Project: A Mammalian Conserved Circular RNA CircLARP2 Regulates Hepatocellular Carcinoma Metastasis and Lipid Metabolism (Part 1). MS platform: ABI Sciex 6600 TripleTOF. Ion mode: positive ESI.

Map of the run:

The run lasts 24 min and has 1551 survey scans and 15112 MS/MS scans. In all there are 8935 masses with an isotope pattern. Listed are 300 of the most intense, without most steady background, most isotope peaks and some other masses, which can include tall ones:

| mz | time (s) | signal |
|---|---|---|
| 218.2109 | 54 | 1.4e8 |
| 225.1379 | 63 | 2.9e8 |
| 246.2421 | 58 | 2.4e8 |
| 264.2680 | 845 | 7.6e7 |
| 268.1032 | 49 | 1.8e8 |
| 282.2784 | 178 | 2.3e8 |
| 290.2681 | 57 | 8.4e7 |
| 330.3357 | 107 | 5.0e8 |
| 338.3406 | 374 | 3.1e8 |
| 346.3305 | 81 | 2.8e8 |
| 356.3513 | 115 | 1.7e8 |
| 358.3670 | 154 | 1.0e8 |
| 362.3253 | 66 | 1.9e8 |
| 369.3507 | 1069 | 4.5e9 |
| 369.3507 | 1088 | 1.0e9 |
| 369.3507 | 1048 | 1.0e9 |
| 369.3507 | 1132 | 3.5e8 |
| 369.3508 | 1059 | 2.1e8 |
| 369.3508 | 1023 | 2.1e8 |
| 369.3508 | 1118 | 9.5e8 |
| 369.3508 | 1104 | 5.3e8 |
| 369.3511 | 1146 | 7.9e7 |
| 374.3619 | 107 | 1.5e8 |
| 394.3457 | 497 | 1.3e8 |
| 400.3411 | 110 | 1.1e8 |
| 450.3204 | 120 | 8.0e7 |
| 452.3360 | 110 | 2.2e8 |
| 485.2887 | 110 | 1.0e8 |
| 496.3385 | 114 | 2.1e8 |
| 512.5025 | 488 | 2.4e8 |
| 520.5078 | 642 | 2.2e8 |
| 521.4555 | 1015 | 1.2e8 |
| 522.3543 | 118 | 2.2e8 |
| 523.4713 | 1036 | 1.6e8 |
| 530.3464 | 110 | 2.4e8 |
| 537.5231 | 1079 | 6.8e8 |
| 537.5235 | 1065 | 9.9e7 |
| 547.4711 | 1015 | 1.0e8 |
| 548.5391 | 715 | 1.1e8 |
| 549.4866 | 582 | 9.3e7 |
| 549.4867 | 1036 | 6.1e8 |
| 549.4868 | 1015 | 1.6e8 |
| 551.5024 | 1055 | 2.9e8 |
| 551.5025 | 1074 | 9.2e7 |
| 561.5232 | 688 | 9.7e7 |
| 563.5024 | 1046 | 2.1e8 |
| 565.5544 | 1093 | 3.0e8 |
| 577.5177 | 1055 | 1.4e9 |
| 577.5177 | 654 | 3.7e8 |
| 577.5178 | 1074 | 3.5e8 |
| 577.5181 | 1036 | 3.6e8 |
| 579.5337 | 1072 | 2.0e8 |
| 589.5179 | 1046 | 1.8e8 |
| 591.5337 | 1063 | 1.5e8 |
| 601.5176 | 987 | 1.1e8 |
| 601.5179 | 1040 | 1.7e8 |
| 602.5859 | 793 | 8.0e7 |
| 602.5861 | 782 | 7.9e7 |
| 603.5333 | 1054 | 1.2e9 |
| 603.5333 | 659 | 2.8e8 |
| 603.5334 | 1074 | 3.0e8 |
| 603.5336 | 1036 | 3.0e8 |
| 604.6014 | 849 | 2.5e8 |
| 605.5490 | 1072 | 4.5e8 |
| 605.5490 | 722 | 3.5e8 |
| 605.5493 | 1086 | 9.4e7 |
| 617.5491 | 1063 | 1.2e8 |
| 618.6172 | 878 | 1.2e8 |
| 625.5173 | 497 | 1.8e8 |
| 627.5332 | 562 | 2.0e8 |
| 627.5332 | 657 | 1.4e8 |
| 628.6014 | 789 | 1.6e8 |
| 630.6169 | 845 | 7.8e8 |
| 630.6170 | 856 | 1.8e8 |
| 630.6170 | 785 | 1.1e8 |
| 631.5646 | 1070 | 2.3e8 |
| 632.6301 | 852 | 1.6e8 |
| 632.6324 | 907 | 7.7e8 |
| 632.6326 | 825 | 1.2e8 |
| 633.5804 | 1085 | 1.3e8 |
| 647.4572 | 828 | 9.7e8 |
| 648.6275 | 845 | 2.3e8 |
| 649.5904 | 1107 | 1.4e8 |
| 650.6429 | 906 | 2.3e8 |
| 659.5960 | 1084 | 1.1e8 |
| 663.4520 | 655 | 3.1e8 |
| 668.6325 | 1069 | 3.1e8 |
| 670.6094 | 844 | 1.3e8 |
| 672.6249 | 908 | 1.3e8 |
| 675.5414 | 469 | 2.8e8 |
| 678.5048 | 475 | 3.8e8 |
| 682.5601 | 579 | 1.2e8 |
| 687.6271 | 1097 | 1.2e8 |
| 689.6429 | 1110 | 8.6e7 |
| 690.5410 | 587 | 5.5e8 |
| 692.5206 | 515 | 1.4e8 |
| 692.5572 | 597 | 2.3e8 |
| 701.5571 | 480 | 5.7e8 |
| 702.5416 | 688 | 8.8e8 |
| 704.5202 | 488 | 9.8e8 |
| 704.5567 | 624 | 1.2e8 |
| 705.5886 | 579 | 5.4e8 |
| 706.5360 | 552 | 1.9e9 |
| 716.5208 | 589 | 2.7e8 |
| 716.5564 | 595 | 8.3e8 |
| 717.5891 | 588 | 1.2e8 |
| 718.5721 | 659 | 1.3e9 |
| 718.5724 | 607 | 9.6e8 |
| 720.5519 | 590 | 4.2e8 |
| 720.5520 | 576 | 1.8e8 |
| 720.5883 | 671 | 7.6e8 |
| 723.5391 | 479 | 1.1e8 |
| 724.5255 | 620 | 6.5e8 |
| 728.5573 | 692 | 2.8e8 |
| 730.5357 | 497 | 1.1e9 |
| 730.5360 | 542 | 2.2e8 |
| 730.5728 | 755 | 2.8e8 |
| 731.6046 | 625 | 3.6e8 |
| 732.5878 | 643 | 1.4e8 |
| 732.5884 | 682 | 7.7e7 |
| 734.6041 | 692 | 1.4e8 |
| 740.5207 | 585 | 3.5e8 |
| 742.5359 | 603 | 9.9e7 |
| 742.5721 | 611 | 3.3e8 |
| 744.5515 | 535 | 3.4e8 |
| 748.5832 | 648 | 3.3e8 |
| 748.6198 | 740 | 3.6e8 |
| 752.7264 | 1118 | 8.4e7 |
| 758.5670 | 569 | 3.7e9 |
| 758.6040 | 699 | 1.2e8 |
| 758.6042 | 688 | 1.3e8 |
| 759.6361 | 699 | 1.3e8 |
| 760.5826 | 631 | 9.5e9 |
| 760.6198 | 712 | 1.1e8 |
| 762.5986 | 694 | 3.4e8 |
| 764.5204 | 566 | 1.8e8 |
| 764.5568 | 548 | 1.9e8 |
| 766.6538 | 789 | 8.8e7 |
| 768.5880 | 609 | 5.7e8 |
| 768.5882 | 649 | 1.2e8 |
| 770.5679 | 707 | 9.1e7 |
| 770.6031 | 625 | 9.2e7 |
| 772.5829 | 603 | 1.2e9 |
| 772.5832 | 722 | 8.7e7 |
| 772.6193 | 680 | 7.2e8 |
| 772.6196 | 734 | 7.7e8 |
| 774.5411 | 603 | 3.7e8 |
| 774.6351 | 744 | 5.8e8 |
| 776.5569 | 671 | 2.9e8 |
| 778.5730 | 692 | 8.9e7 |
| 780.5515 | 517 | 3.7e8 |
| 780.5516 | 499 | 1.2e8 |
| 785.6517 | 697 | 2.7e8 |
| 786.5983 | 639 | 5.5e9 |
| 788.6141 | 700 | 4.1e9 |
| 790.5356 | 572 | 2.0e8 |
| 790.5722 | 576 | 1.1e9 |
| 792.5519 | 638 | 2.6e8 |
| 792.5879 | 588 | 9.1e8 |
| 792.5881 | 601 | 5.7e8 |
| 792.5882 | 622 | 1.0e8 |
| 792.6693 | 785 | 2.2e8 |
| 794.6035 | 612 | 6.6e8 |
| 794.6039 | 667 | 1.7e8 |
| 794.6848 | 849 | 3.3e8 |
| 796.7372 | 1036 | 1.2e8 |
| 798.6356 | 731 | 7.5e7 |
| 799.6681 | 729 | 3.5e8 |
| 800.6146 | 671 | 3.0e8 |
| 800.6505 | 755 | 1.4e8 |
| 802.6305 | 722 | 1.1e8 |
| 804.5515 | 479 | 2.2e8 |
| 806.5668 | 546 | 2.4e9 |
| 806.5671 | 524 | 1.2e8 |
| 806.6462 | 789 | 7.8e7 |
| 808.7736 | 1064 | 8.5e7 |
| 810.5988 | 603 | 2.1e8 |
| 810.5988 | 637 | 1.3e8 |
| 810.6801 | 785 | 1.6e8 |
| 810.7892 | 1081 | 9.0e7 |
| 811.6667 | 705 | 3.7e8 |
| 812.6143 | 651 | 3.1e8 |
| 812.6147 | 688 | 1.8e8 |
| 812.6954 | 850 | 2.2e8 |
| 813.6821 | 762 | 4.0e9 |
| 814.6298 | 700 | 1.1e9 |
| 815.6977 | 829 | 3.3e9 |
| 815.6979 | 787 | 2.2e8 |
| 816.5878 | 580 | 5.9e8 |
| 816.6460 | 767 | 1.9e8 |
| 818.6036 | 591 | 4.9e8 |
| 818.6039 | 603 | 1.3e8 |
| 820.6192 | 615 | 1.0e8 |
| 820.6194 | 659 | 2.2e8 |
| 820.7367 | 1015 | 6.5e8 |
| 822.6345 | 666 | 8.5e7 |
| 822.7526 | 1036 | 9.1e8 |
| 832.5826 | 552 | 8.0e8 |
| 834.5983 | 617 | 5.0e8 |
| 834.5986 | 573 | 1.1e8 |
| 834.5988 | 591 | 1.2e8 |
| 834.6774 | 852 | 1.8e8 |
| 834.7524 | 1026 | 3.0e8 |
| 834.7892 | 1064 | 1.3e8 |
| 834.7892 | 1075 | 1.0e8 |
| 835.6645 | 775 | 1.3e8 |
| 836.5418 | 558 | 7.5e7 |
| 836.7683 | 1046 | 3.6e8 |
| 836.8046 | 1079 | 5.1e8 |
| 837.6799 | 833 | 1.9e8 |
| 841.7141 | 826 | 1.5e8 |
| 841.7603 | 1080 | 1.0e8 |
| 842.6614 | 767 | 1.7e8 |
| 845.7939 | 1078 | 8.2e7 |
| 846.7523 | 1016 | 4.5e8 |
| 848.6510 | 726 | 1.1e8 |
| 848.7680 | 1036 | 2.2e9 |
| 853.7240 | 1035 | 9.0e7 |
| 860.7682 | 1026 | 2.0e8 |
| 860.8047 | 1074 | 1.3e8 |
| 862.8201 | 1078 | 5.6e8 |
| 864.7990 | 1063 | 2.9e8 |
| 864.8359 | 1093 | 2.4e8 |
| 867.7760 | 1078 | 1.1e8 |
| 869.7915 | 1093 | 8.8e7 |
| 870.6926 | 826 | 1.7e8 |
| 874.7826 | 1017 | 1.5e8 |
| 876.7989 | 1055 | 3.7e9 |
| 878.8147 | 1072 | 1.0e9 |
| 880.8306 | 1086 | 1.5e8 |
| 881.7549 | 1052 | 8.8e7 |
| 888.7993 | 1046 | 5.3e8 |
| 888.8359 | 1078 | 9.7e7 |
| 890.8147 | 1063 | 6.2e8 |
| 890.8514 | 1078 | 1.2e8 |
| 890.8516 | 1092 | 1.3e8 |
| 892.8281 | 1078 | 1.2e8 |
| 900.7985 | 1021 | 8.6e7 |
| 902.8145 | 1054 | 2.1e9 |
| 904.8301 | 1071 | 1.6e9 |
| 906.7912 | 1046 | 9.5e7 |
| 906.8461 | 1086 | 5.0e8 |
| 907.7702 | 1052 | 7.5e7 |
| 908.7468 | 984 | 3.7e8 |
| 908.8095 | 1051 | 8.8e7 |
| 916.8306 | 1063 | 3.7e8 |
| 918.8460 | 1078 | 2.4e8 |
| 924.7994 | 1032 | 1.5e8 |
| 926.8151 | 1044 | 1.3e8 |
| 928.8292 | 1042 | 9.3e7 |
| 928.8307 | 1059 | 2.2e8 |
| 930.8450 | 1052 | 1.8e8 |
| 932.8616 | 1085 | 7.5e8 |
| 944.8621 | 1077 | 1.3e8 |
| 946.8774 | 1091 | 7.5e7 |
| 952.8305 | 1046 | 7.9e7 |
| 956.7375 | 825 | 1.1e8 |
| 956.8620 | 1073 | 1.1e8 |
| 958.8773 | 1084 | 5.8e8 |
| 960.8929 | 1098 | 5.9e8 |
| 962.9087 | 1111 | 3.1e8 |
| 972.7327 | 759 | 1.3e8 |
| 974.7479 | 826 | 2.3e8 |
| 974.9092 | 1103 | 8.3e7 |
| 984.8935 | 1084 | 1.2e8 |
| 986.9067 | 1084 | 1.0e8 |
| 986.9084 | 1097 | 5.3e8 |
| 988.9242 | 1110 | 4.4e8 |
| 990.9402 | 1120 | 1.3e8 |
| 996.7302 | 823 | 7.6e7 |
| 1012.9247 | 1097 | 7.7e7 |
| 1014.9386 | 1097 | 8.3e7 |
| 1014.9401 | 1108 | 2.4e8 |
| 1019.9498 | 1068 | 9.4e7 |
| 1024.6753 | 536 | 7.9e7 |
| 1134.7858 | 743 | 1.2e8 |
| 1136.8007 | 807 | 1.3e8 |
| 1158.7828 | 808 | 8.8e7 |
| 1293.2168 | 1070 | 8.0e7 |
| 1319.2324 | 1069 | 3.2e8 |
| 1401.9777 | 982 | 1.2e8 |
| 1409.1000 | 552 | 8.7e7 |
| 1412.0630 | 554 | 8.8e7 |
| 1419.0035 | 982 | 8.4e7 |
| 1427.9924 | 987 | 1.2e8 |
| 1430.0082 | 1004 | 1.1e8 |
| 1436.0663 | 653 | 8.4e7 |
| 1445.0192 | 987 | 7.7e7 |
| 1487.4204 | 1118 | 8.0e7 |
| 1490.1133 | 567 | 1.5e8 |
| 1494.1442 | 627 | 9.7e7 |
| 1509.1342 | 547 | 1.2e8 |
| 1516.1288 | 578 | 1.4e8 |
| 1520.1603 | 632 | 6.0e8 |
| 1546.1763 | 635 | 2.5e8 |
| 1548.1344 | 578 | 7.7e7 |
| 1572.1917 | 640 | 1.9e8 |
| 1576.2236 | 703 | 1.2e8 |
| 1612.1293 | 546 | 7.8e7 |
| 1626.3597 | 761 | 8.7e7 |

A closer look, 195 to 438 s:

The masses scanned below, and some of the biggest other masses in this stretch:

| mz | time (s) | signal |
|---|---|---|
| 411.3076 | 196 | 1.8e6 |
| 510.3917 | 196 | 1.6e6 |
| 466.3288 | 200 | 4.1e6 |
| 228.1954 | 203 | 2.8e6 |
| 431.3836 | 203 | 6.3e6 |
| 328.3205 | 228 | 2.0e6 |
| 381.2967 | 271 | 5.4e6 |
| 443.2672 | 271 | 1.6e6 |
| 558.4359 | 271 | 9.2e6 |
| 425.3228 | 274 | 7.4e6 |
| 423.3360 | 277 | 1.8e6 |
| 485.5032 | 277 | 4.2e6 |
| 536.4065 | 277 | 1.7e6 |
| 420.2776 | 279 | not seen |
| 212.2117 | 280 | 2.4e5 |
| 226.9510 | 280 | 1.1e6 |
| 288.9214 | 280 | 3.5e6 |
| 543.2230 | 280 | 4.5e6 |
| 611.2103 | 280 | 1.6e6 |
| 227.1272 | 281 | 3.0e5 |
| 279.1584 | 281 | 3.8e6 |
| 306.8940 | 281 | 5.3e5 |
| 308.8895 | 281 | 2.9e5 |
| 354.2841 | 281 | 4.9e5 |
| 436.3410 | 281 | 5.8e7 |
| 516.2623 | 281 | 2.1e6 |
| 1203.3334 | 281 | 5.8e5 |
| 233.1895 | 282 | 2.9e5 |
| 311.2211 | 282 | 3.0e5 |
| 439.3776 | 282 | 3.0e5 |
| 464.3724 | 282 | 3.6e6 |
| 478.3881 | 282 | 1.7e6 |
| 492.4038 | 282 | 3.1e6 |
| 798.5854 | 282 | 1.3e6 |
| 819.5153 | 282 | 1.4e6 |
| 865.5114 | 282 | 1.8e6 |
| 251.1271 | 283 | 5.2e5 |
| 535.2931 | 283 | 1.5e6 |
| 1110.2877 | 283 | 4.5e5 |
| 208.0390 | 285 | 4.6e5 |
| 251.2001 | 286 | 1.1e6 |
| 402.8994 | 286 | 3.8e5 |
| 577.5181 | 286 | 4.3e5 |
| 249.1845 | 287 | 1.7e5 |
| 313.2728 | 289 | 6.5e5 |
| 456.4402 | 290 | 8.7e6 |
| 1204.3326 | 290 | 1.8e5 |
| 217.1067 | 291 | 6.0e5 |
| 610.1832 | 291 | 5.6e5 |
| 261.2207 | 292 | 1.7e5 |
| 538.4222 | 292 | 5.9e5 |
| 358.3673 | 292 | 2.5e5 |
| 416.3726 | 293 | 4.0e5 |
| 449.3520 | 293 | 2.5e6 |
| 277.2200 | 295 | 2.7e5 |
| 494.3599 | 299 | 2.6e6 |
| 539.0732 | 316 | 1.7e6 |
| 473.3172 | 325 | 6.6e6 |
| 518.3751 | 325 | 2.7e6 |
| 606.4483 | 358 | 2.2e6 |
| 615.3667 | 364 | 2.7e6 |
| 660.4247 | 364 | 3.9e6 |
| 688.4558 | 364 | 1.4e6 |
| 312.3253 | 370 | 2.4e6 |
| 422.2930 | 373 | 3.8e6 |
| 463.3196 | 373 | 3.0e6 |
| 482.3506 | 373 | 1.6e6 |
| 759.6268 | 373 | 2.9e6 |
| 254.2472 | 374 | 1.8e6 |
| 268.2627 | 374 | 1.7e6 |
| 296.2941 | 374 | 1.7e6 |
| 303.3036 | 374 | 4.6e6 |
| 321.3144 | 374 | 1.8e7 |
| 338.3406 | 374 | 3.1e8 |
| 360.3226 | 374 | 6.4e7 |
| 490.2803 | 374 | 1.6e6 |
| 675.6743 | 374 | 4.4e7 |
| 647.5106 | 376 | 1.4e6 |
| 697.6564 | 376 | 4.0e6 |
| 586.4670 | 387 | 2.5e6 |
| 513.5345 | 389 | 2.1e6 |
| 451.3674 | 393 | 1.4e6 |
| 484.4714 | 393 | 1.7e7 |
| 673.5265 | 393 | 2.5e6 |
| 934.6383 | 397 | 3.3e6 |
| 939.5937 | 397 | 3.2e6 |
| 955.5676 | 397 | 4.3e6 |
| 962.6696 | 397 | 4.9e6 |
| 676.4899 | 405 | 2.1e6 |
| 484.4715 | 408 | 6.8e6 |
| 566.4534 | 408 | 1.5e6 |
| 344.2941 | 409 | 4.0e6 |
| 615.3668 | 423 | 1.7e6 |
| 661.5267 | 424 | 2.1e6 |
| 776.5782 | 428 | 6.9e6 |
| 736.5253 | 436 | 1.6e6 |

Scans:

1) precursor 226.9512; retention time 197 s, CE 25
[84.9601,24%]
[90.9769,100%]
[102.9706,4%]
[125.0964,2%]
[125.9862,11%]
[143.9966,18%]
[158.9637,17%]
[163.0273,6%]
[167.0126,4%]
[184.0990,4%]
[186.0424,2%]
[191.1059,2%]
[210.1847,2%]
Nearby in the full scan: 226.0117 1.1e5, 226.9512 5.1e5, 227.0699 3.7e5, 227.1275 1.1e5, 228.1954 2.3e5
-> Reads as salt cluster ion. (p = 0.80) The spectrum may be mixed.

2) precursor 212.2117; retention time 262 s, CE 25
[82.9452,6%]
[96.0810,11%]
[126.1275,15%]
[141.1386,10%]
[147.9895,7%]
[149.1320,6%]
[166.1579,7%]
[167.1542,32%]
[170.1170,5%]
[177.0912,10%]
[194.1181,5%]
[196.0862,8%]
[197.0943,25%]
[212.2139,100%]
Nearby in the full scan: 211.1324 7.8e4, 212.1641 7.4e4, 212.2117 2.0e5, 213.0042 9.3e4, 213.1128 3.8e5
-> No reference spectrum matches. Formula: undetermined. Precursor loses C2H7N to 167.1542. Low-mass fragments fit 167.1542 C10H19N2+, 141.1386 C8H17N2+, 126.1275 C8H16N+, 96.0810 C6H10N+. The spectrum may be mixed.

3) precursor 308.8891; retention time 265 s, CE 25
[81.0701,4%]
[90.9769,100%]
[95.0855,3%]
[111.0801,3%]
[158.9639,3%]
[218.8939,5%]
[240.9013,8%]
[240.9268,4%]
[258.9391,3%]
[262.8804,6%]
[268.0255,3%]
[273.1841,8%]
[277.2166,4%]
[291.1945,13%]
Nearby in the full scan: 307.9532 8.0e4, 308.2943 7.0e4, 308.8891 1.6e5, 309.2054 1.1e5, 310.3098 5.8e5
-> Reads as inorganic or metal-containing ion. (p = 0.80)

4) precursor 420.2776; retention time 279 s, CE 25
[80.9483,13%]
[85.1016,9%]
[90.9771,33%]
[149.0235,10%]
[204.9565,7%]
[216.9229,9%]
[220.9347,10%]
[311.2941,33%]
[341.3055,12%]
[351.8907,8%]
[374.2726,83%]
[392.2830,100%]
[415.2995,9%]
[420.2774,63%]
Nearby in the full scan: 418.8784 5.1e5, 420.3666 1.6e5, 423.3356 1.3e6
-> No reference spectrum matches. Formula: undetermined. Precursor loses CO to 392.2830, CH2O2 to 374.2726. Low-mass fragments fit 85.1016 C6H13+.

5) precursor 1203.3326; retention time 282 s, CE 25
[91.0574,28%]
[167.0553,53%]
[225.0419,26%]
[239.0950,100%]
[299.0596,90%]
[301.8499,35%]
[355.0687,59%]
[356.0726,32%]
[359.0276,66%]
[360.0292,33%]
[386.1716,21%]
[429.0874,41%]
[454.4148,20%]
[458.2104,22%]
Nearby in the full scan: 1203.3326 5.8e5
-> Reads as siloxane background ion. (p = 0.95)

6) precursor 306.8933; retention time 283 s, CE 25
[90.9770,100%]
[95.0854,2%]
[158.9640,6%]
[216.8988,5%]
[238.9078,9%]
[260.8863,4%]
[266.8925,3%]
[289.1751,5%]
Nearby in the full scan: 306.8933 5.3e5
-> Reads as inorganic or metal-containing ion. (p = 0.80)

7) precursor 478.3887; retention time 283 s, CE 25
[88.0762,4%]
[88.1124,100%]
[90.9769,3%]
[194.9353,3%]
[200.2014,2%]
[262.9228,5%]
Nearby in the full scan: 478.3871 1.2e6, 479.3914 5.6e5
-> Ion formula probably C29H52NO4+. (p = 0.88)

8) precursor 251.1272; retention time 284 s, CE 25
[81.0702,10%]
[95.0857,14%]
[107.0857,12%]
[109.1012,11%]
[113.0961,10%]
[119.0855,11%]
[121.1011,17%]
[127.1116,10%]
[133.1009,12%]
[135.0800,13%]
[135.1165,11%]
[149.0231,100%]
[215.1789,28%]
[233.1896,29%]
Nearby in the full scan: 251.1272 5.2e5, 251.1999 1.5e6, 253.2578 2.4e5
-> Ion C14H19O4+, likely [M+H]+ of C14H18O4; structure open. (p = 0.99). Likely class: Benzene and substituted derivatives.
Possible structures for C14H18O4 [M+H]+ (probability): Diisopropyl phthalate, CC(C)OC(=O)c1ccccc1C(=O)OC(C)C: 10% | Dipropyl phthalate, CCCOC(=O)c1ccccc1C(=O)OCCC: 5% | Monohexyl Phthalate, CCCCCCOC(=O)c1ccccc1C(=O)O: 3% | not listed: 82%

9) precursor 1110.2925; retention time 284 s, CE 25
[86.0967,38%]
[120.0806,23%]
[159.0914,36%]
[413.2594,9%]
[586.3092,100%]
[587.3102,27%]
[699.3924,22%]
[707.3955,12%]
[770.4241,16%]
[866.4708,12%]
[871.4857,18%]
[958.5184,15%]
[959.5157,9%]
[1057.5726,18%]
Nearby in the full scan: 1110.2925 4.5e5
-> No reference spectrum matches. Formula: undetermined. Low-mass fragments fit 159.0914 C10H11N2+, 120.0806 C8H10N+, 86.0967 C5H12N+.

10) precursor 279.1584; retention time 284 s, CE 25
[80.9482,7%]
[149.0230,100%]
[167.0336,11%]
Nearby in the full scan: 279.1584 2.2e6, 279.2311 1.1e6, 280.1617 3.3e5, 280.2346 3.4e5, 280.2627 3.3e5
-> Ion C16H23O4+, likely [M+H]+ of C16H22O4; structure open. (p = 0.99) Likely class: Benzene and substituted derivatives.

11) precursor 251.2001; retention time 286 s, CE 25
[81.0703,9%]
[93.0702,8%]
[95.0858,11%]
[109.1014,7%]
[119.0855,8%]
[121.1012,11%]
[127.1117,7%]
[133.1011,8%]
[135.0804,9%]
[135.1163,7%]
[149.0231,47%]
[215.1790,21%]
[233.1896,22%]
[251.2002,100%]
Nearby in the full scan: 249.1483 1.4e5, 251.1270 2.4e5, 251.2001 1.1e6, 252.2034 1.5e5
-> Ion formula C16H27O2+; adduct and structure open. (p = 1.00)

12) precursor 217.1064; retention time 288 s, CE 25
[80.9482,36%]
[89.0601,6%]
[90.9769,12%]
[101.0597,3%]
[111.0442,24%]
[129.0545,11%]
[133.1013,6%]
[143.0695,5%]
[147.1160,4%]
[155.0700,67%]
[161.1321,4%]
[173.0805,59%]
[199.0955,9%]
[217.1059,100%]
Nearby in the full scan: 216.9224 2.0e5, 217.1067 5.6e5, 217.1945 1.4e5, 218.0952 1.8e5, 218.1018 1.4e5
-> Ion C10H17O5+, likely [M+H]+ of C10H16O5; structure open. (p = 0.79).
Possible structures (probability): Lactone G (AA-DEG), O=C1CCCCC(=O)OCCOCCO1 as [M+H]+: 29% | bis(2-hydroxyethyl) hexanedioate, O=C(CCCCC(=O)OCCO)OCCO as [M+H-H2O]+: 5% | not listed: 66%

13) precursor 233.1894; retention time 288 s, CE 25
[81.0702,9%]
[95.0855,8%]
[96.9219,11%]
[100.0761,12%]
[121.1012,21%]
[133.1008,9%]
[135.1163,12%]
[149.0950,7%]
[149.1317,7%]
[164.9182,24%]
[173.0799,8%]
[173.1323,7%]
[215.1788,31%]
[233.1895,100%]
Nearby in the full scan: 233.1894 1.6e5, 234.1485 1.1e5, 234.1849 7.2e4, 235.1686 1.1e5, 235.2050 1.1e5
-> Ion formula C16H25O+; adduct and structure open. (p = 1.00)

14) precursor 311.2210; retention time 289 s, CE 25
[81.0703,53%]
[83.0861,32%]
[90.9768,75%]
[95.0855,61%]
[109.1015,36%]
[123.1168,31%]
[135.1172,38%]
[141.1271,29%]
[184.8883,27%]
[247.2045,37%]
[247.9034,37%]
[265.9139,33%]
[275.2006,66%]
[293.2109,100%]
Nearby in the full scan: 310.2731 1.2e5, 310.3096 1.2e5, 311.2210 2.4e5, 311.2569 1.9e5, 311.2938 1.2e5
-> Ion formula C18H31O4+; adduct and structure open. (p = 0.98)

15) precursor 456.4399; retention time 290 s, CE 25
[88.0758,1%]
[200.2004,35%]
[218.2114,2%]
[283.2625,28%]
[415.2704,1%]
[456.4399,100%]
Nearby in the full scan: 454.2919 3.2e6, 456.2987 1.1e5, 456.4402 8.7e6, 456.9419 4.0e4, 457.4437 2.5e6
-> Best formula C28H57NO3 as [M+H]+; not identified further.

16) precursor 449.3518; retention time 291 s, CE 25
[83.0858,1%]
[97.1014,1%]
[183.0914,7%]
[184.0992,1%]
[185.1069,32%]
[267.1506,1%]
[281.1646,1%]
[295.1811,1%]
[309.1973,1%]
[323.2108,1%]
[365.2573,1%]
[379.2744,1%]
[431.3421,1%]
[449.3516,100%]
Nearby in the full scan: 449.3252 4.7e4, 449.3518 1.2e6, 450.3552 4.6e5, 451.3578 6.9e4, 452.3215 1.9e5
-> Ion formula C30H45N2O+; adduct and structure open. (p = 0.99) Likely class: Benzene and substituted derivatives.

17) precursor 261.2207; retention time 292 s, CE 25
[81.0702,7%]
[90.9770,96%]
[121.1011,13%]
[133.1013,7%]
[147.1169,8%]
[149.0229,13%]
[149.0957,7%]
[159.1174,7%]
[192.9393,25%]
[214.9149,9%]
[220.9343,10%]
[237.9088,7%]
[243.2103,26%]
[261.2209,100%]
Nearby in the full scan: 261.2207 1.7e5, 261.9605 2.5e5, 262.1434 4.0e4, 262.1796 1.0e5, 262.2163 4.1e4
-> Ion formula probably C18H29O+. This spectrum alone may not be enough to confirm it.

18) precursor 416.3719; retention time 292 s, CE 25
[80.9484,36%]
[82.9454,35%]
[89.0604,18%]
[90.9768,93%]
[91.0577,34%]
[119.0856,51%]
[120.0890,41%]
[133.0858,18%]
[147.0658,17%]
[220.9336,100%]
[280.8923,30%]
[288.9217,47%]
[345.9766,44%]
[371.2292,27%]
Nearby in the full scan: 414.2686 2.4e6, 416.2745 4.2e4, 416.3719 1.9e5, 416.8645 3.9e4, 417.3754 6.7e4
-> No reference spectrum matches. Formula: undetermined. Low-mass fragments fit 133.0858 C6H13O3+, 119.0856 C9H11+.

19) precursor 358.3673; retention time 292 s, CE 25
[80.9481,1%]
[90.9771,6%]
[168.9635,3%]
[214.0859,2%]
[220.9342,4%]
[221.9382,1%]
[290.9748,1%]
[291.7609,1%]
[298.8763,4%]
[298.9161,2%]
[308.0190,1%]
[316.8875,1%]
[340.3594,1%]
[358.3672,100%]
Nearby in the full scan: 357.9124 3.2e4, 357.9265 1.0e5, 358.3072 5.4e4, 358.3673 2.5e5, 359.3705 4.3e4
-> Ion formula probably C22H48NO2+. This scan alone may not settle the call.

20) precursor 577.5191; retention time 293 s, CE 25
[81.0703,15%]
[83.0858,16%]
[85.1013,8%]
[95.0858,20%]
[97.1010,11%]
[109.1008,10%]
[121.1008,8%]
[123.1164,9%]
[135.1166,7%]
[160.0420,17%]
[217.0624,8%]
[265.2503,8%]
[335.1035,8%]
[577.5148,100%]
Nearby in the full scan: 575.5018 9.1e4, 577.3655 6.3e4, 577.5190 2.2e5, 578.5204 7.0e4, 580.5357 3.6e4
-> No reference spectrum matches. Formula: undetermined. Low-mass fragments fit 109.1008 C8H13+, 97.1010 C7H13+, 95.0858 C7H11+, 83.0858 C6H11+, 81.0703 C6H9+.

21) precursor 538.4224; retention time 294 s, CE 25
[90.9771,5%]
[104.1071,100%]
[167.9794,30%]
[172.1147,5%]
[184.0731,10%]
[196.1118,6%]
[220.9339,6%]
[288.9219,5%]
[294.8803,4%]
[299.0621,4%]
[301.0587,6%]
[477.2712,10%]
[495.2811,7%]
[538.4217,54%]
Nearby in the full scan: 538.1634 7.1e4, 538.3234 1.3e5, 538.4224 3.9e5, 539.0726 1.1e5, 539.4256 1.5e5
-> Ion C28H61NO6P+, likely [M+H]+ of C28H60NO6P; structure open. (p = 0.91) Likely class: Glycerophospholipids.

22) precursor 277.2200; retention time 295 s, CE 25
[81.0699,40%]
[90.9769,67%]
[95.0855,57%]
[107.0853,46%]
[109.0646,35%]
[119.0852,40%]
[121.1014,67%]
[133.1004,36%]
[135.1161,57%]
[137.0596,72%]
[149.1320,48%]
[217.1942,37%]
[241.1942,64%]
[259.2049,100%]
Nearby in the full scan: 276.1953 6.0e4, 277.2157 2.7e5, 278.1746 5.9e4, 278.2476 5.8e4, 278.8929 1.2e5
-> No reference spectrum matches. Formula: undetermined.

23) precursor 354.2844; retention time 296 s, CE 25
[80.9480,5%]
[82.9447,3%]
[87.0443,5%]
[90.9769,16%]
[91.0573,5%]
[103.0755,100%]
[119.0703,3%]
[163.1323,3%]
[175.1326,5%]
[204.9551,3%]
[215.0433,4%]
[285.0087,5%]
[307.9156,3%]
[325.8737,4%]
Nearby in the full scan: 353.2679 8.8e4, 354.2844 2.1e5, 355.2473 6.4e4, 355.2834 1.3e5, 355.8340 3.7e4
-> Ion formula probably C17H40NO6+. (p = 0.67).
Possible structures for C17H36O6 [M+NH4]+ (probability): CCCCOCCOCCOCOCCOCCOCCCC: 33% | not listed: 67%

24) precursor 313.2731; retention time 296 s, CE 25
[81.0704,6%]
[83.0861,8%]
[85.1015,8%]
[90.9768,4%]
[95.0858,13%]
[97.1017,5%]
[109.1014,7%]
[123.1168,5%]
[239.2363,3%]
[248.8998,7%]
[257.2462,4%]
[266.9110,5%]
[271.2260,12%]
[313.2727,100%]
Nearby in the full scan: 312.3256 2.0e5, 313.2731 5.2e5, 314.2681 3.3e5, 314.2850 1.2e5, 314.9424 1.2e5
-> A weak lead: MG 16:0, C19H38O4, [M+H-H2O]+. (p = 0.69)

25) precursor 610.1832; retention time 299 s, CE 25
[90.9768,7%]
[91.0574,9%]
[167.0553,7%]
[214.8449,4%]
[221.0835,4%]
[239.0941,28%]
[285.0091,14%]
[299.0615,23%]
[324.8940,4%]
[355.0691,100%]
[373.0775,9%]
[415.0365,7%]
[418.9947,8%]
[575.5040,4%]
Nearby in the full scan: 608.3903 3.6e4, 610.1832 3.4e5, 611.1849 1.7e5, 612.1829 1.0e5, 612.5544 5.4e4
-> Reads as siloxane background ion. (p = 0.95)

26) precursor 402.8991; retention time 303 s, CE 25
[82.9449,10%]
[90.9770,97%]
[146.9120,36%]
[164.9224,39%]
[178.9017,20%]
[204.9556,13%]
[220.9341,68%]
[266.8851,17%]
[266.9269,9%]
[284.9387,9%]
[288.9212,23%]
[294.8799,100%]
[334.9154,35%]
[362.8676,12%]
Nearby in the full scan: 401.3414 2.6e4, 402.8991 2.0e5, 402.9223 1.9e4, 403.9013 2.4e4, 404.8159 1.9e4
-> Reads as inorganic or metal-containing ion. (p = 0.80)

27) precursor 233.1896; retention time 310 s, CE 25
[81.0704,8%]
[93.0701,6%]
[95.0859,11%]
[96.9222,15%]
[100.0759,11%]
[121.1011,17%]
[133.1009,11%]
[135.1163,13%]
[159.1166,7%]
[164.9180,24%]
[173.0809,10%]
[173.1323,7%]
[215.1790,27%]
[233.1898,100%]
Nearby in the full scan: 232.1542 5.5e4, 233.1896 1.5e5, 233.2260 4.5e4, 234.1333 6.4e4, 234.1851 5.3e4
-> Ion formula C16H25O+; adduct and structure open. (p = 1.00)

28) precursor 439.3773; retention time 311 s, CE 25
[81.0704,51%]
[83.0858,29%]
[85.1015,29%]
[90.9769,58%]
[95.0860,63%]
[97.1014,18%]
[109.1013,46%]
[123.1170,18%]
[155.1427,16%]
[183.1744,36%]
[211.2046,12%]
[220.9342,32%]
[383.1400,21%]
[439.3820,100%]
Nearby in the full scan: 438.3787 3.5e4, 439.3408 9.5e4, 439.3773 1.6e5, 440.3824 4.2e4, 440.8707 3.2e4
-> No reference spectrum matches. Formula: undetermined. Low-mass fragments fit 109.1013 C8H13+, 95.0860 C7H11+, 85.1015 C6H13+, 83.0858 C6H11+, 81.0704 C6H9+.

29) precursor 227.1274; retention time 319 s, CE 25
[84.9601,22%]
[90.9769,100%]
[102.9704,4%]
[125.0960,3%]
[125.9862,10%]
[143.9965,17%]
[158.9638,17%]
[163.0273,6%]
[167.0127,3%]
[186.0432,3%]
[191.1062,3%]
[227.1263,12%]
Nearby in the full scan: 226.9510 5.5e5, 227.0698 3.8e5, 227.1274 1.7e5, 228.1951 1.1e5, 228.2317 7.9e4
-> Ion formula probably C12H19O4+. Another ion of the same compound would help confirm this. Much of the strong signal is not assigned to this ion. The spectrum may be mixed.

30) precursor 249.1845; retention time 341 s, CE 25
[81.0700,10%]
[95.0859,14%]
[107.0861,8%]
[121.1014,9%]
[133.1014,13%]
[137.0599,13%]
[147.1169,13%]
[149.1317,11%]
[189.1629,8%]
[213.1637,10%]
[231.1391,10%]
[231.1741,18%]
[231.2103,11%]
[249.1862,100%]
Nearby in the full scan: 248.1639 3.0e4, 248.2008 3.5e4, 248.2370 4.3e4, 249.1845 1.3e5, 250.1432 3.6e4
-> Ion formula C16H25O2+; adduct and structure open. (p = 0.99)

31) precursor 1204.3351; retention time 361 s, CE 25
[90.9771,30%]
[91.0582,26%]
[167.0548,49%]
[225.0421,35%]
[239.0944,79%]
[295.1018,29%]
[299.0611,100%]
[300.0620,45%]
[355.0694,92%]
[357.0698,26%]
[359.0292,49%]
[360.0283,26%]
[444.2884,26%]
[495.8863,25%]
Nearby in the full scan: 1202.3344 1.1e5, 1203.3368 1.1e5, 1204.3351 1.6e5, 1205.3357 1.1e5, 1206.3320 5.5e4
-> Reads as siloxane background ion. (p = 0.95)

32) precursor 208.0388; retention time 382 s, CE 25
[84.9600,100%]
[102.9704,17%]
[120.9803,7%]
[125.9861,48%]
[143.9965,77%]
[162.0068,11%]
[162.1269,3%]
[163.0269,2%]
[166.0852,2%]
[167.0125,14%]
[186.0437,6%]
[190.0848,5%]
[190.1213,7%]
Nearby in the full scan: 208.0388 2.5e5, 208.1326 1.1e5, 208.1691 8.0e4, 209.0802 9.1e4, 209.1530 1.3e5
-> Likely calcium adduct ion: CaC7H10N3O2+. (p = 0.80)

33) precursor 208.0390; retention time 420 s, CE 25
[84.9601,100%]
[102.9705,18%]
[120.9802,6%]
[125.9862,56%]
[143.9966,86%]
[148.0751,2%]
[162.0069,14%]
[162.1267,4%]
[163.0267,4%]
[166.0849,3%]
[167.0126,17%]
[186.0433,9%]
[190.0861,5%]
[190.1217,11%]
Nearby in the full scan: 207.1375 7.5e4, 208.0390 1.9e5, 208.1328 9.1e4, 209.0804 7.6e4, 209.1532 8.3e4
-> Likely calcium adduct ion: CaC7H10N3O2+. (p = 0.80) The spectrum may be mixed.

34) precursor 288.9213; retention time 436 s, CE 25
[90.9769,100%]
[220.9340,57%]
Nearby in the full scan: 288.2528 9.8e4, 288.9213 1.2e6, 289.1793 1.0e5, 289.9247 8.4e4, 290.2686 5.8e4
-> Reads as inorganic or metal-containing ion. (p = 0.65)

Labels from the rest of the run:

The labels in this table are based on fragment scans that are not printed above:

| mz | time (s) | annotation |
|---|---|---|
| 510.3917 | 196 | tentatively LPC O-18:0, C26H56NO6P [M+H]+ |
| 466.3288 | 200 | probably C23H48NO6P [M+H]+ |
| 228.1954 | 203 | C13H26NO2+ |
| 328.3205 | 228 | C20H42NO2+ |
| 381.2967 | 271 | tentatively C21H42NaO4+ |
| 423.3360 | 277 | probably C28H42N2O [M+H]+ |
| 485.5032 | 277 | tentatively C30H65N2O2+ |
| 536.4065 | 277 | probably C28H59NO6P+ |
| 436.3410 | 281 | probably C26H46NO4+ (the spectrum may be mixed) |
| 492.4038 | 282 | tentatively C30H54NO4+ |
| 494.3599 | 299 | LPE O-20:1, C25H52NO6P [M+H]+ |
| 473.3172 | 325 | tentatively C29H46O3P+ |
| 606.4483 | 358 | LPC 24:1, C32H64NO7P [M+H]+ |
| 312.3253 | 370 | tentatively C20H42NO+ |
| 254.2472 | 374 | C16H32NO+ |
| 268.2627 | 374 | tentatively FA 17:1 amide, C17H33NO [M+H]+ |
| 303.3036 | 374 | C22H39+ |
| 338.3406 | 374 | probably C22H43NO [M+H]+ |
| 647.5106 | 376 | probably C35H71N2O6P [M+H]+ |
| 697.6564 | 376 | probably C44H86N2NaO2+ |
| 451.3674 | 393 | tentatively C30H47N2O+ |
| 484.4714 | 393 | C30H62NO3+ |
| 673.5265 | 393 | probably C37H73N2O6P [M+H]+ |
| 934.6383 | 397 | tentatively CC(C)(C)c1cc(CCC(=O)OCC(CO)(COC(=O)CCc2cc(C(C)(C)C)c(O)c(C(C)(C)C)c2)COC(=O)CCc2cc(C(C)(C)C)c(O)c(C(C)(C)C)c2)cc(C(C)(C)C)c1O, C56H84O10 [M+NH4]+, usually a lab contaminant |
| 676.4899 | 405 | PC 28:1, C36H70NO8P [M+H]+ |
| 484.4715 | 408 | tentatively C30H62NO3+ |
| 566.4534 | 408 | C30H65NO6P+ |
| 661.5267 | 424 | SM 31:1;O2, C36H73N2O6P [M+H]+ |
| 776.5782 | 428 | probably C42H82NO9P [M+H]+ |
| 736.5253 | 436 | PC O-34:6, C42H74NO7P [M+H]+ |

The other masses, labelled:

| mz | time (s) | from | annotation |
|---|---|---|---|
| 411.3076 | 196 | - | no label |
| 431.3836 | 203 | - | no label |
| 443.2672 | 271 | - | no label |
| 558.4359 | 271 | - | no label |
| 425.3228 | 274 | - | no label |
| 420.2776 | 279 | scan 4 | no label |
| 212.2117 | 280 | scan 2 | no label |
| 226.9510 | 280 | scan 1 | probably a salt cluster ion |
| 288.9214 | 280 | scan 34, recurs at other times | probably an inorganic or metal-containing ion (perhaps background, or a peak's tail) |
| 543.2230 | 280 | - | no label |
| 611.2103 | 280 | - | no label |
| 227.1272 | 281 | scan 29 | tentatively C12H19O4+ (the spectrum may be mixed) |
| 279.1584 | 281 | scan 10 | probably C16H22O4 [M+H]+ |
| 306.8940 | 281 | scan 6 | probably an inorganic or metal-containing ion |
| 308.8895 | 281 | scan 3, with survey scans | probably an isotope peak of 306.8940 |
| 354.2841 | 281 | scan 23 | tentatively C17H40NO6+ |
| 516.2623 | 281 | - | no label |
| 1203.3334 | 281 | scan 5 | probably a siloxane background ion |
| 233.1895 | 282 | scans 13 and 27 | C16H25O+ |
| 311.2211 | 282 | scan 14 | C18H31O4+ |
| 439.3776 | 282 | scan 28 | no label |
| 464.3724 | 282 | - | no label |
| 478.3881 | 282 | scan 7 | tentatively C29H52NO4+ |
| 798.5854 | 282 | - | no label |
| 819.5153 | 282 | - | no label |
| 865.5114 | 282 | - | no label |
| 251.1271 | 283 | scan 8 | probably C14H18O4 [M+H]+ |
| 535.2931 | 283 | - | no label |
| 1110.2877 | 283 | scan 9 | no label |
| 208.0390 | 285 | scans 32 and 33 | probably a calcium adduct ion |
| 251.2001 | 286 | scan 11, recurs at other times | C16H27O2+ (perhaps background, or a peak's tail) |
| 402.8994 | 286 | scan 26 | probably an inorganic or metal-containing ion |
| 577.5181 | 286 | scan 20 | no label |
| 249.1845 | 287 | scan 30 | C16H25O2+ |
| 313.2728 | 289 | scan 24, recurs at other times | tentatively MG 16:0, C19H38O4 [M+H-H2O]+ (perhaps background, or a peak's tail) |
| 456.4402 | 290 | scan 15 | probably C28H57NO3 [M+H]+ |
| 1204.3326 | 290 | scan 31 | probably a siloxane background ion |
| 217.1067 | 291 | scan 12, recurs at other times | probably C10H16O5 [M+H]+ (perhaps background, or a peak's tail) |
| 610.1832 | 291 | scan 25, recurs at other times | probably a siloxane background ion (perhaps background, or a peak's tail) |
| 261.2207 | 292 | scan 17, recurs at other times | tentatively C18H29O+ (perhaps background, or a peak's tail) |
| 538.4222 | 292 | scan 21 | probably C28H60NO6P [M+H]+ |
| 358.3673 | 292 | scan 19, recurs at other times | tentatively C22H48NO2+ (perhaps background, or a peak's tail) |
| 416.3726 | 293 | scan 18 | no label |
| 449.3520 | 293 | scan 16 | C30H45N2O+ |
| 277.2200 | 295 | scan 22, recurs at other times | no label (perhaps background, or a peak's tail) |
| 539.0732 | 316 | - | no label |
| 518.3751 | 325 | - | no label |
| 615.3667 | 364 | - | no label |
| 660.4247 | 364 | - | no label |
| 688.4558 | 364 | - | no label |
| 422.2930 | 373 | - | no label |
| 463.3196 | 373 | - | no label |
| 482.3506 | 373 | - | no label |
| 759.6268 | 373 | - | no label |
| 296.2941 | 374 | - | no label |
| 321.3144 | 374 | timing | probably [M+H-NH3]+ of the molecule that gives 338.3406 (C22H43NO) |
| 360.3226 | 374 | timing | probably [M+Na]+ of the molecule that gives 338.3406 (C22H43NO) |
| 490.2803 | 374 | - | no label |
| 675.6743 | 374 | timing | probably [2M+H]+ of the molecule that gives 338.3406 (C22H43NO) |
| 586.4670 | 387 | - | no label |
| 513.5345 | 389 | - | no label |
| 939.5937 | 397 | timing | probably [M+Na]+ of the molecule that gives 934.6383 (C56H84O10), usually a lab contaminant |
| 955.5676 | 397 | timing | probably [M+K]+ of the molecule that gives 934.6383 (C56H84O10), usually a lab contaminant |
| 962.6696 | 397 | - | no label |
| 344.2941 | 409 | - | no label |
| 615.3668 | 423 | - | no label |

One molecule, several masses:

- At 374 s, 4 masses probably come from one molecule, C22H43NO: 338.3406 [M+H]+, 360.3226 [M+Na]+, 675.6743 [2M+H]+ and 321.3144 [M+H-NH3]+.
- At 397 s, 3 masses probably come from one molecule, tentatively CC(C)(C)c1cc(CCC(=O)OCC(CO)(COC(=O)CCc2cc(C(C)(C)C)c(O)c(C(C)(C)C)c2)COC(=O)CCc2cc(C(C)(C)C)c(O)c(C(C)(C)C)c2)cc(C(C)(C)C)c1O (C56H84O10), usually a lab contaminant: 934.6383 [M+NH4]+, 939.5937 [M+Na]+ and 955.5676 [M+K]+.